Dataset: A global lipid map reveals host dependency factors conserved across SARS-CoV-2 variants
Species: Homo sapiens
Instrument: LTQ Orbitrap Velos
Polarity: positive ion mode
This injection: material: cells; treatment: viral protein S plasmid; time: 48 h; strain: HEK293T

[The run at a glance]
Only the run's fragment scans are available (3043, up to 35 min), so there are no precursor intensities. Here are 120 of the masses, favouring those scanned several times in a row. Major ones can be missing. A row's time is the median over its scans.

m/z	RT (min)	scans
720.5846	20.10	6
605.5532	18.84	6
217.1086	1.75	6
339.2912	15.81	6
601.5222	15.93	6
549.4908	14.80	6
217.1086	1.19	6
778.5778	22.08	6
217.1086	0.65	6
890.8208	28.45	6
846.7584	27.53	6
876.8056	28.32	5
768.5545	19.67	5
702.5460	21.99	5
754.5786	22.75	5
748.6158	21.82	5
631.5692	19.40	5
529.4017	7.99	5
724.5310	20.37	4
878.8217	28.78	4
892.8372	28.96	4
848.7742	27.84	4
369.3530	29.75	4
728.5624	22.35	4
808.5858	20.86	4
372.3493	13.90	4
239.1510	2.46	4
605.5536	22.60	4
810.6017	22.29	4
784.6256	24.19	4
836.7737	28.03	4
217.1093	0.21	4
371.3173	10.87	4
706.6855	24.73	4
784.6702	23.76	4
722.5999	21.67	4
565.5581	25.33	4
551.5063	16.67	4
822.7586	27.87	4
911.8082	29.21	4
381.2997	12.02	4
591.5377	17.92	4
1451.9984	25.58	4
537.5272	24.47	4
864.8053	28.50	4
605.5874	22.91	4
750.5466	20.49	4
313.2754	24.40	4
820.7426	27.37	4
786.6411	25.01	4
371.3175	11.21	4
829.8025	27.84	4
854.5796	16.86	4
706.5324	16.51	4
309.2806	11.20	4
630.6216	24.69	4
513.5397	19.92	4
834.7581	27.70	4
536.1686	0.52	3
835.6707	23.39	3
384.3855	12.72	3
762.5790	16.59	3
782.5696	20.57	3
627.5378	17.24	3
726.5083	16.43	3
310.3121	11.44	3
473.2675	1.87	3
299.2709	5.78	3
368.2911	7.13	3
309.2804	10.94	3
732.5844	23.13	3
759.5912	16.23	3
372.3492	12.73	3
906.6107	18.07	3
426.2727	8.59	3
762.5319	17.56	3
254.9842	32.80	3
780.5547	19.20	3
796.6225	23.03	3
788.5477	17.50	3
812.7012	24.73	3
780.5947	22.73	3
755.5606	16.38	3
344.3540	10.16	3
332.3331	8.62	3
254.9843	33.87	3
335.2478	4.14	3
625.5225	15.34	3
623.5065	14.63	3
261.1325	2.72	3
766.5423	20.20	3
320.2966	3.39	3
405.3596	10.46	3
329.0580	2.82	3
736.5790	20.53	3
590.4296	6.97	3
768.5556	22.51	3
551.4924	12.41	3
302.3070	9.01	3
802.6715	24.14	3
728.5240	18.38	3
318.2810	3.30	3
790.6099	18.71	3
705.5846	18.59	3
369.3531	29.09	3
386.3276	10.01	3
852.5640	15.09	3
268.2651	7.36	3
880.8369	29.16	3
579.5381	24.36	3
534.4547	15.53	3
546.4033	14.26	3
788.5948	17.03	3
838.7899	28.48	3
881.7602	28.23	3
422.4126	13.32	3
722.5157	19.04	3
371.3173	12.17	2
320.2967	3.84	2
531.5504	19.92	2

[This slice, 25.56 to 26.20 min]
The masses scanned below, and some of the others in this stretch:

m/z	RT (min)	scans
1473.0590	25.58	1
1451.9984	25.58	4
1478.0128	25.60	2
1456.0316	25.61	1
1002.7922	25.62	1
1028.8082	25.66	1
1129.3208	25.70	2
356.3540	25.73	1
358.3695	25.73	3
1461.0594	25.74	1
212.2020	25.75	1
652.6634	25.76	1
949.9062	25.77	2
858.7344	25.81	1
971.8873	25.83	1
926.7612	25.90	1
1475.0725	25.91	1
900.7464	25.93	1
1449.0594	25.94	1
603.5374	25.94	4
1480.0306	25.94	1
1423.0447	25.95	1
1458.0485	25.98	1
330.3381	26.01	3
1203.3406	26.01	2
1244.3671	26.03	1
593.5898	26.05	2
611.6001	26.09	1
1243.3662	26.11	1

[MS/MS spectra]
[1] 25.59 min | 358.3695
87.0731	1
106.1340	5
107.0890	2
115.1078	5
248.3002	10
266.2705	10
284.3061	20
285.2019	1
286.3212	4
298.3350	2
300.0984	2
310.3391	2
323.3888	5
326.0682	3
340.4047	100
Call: Ion formula probably C22H48NO2+. Much of the strong signal is not assigned to this ion.

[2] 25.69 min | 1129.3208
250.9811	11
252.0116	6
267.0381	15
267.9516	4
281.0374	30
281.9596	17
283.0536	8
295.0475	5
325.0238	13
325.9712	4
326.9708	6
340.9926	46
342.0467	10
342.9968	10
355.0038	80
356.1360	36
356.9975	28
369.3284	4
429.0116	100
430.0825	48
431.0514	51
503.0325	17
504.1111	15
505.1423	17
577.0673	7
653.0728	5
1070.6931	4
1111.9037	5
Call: Likely siloxane background ion. This scan alone may not settle the call. Confidence 0.93.

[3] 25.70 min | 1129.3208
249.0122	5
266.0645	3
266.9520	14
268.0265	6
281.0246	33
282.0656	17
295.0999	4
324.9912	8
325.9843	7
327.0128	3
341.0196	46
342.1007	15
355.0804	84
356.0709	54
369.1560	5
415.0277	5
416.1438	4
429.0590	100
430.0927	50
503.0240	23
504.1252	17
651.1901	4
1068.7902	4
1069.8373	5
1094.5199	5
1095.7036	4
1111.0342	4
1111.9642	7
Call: Likely siloxane background ion. This scan alone may not settle the call. Confidence 0.93.

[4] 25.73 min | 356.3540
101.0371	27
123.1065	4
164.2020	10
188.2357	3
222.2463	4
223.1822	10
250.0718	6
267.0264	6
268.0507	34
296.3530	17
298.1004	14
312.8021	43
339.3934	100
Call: The ion is C22H46NO2+. Much of the strong signal is not assigned to this ion.

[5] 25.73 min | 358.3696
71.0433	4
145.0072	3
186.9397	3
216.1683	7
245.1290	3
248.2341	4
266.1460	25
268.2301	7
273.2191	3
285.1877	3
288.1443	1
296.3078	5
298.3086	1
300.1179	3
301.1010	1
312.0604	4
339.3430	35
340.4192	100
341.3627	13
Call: Ion formula probably C22H48NO2+.

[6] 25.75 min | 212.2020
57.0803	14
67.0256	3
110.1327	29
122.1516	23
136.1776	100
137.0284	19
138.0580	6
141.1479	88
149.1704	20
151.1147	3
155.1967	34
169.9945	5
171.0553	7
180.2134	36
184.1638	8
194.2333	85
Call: Ion formula probably C13H26NO+. Much of the strong signal is not assigned to this ion.

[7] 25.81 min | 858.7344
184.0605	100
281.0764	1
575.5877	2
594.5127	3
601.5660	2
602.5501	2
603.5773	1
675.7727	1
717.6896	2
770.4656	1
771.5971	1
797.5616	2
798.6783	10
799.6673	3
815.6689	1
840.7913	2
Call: Ion formula probably C50H101NO7P+. This scan alone may not settle the call.

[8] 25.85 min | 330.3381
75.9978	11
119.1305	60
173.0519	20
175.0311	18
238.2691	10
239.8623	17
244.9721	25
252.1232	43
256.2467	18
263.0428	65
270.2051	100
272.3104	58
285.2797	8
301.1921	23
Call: Ion formula probably C20H44NO2+. Much of the strong signal is not assigned to this ion.

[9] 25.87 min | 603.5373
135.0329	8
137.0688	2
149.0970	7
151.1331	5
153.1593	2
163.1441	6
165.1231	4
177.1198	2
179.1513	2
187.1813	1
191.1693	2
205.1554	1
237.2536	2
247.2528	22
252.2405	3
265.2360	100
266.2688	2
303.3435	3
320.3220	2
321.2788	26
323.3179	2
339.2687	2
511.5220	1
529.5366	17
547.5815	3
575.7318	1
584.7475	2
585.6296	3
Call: The ion is C39H71O4+. This scan alone may not settle the call. Much of the strong signal is not assigned to this ion.

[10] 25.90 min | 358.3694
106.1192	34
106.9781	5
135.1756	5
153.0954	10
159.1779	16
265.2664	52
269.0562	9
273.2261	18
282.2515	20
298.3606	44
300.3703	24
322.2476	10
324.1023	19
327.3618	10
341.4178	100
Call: Ion formula probably C22H48NO2+. This scan alone may not settle the call.

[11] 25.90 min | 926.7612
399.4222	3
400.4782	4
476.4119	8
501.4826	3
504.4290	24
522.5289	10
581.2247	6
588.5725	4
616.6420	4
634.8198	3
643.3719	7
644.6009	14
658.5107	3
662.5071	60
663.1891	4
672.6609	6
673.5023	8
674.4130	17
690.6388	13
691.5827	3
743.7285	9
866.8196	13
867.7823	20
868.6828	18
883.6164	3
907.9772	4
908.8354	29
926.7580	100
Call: Ion formula probably C54H105NO8P+. Another ion of the same compound would help confirm this.

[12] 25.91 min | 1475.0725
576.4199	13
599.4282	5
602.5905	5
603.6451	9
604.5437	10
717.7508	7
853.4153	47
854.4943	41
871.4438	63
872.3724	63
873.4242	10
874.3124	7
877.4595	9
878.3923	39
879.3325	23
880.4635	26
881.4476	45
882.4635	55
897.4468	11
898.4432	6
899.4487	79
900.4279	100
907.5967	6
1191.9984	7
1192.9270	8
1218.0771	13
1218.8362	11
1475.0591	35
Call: Ion formula probably C81H154NO17P2+. This scan alone may not settle the call. Much of the strong signal is not assigned to this ion.

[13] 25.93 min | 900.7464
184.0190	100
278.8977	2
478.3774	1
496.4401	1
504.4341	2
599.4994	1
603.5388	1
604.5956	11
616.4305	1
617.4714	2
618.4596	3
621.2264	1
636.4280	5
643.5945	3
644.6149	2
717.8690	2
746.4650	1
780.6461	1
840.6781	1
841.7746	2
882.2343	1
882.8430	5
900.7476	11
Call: Ion formula probably C52H103NO8P+. This scan alone may not settle the call. Much of the strong signal is not assigned to this ion.

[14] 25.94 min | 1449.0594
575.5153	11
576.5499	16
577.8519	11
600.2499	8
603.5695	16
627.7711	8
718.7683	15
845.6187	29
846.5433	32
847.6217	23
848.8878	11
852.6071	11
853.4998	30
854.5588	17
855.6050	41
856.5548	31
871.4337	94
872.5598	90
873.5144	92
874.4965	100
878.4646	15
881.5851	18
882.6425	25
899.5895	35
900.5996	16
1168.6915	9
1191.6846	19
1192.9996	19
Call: Ion formula probably C79H152NO17P2+. Much of the strong signal is not assigned to this ion.

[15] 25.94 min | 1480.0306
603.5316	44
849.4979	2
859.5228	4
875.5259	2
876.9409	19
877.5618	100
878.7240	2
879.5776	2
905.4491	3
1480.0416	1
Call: Ion formula probably C81H150NaO17P2+. This scan alone may not settle the call. Much of the strong signal is not assigned to this ion.

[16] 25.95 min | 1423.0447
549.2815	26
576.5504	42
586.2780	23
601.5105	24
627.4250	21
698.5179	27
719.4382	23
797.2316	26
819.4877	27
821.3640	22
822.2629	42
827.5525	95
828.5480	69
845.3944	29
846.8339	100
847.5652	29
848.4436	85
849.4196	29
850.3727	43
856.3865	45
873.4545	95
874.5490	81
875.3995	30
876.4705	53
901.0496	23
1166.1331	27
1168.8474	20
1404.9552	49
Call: Ion formula probably C77H150NO17P2+. Much of the strong signal is not assigned to this ion.

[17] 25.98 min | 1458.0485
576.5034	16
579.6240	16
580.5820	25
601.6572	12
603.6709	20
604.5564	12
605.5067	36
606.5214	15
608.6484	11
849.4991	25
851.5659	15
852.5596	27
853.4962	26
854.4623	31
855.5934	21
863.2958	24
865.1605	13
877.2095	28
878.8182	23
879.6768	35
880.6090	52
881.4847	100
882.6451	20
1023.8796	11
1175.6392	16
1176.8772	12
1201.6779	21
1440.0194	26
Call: Ion formula probably C81H151O17P2+. Another ion of the same compound would help confirm this. Much of the strong signal is not assigned to this ion.

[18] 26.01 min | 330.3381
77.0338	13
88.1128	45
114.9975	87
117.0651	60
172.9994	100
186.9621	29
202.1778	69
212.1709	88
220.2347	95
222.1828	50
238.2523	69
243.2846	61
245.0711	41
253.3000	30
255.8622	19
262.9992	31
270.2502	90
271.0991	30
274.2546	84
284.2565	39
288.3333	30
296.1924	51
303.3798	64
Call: Ion formula probably C20H44NO2+. Much of the strong signal is not assigned to this ion.

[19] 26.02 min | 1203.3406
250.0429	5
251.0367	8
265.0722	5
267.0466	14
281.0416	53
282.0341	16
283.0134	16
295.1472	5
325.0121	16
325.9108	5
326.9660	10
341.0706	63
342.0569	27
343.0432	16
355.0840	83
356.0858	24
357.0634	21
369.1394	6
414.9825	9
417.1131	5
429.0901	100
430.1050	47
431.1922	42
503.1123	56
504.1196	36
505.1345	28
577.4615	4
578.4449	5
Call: Likely siloxane background ion. This scan alone may not settle the call. Confidence 0.93.

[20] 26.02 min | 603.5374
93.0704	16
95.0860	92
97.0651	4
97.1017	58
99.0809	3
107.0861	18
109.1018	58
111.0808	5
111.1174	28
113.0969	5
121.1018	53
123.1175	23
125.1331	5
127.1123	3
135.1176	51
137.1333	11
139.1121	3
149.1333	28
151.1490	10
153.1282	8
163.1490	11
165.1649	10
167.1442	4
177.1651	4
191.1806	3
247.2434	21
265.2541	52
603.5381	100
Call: C39H71O4+; most likely C39H72O5 as [M+H-H2O]+. No structure assigned. Confidence 0.87.
Fragment ions:
603.5381: C39H71O4+ (precursor)
265.2541: C18H33O+
247.2434: C18H31+
177.1651: C13H21+
165.1649: C12H21+
163.1490: C12H19+
153.1282: C10H17O+
151.1490: C11H19+
149.1333: C11H17+
137.1333: C10H17+
135.1176: C10H15+
125.1331: C9H17+
123.1175: C9H15+
121.1018: C9H13+
113.0969: C7H13O+
111.1174: C8H15+
111.0808: C7H11O+
109.1018: C8H13+
107.0861: C8H11+
97.1017: C7H13+
97.0651: C6H9O+
95.0860: C7H11+
93.0704: C7H9+

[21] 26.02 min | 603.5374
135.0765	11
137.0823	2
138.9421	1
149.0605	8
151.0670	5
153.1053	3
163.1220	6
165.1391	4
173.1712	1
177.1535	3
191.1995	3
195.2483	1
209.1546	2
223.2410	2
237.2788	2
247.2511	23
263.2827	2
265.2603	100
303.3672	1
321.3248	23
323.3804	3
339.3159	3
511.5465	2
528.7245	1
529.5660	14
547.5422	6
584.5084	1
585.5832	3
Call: Ion formula probably C39H71O4+. This scan alone may not settle the call. Much of the strong signal is not assigned to this ion.

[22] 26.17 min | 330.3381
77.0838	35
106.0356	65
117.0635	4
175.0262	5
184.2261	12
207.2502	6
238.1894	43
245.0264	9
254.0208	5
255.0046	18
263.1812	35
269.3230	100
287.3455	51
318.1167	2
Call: The ion is C20H44NO2+. Much of the strong signal is not assigned to this ion.

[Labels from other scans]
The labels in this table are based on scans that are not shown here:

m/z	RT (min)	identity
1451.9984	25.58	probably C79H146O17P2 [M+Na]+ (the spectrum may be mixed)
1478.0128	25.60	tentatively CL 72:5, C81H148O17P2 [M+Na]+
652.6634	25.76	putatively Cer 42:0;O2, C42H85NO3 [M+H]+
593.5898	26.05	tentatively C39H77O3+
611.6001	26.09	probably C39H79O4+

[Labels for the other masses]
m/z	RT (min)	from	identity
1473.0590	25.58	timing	probably [M+NH4]+ of the molecule that gives 1478.0128 (tentatively CL 72:5)
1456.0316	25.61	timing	probably [M+H]+ of the molecule that gives 1478.0128 (tentatively CL 72:5)
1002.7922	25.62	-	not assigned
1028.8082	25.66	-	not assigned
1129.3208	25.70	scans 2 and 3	probably a siloxane background ion
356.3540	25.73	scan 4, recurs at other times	probably C22H46NO2+ (the spectrum may be mixed) (perhaps background, or a peak's tail)
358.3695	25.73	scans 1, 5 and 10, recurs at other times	tentatively C22H48NO2+ (the spectrum may be mixed) (perhaps background, or a peak's tail)
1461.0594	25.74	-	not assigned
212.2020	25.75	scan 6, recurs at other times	tentatively C13H26NO+ (the spectrum may be mixed) (perhaps background, or a peak's tail)
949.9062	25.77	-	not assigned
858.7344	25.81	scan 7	tentatively C50H101NO7P+
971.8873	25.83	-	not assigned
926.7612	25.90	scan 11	tentatively C54H105NO8P+
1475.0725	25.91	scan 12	tentatively C81H154NO17P2+ (the spectrum may be mixed)
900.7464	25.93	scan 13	tentatively C52H103NO8P+ (the spectrum may be mixed)
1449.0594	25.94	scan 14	tentatively C79H152NO17P2+ (the spectrum may be mixed)
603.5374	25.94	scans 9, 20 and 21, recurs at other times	probably C39H72O5 [M+H-H2O]+ (perhaps background, or a peak's tail)
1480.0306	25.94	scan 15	tentatively C81H150NaO17P2+ (the spectrum may be mixed)
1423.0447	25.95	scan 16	tentatively C77H150NO17P2+ (the spectrum may be mixed)
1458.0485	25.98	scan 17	tentatively C81H151O17P2+ (the spectrum may be mixed)
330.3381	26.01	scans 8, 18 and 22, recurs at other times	tentatively C20H44NO2+ (the spectrum may be mixed) (perhaps background, or a peak's tail)
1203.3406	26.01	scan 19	probably a siloxane background ion
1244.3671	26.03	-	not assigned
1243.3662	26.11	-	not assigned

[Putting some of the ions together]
- At 25.60 min, 3 masses probably come from one molecule, tentatively CL 72:5 (C81H148O17P2): 1478.0128 [M+Na]+, 1456.0316 [M+H]+ and 1473.0590 [M+NH4]+.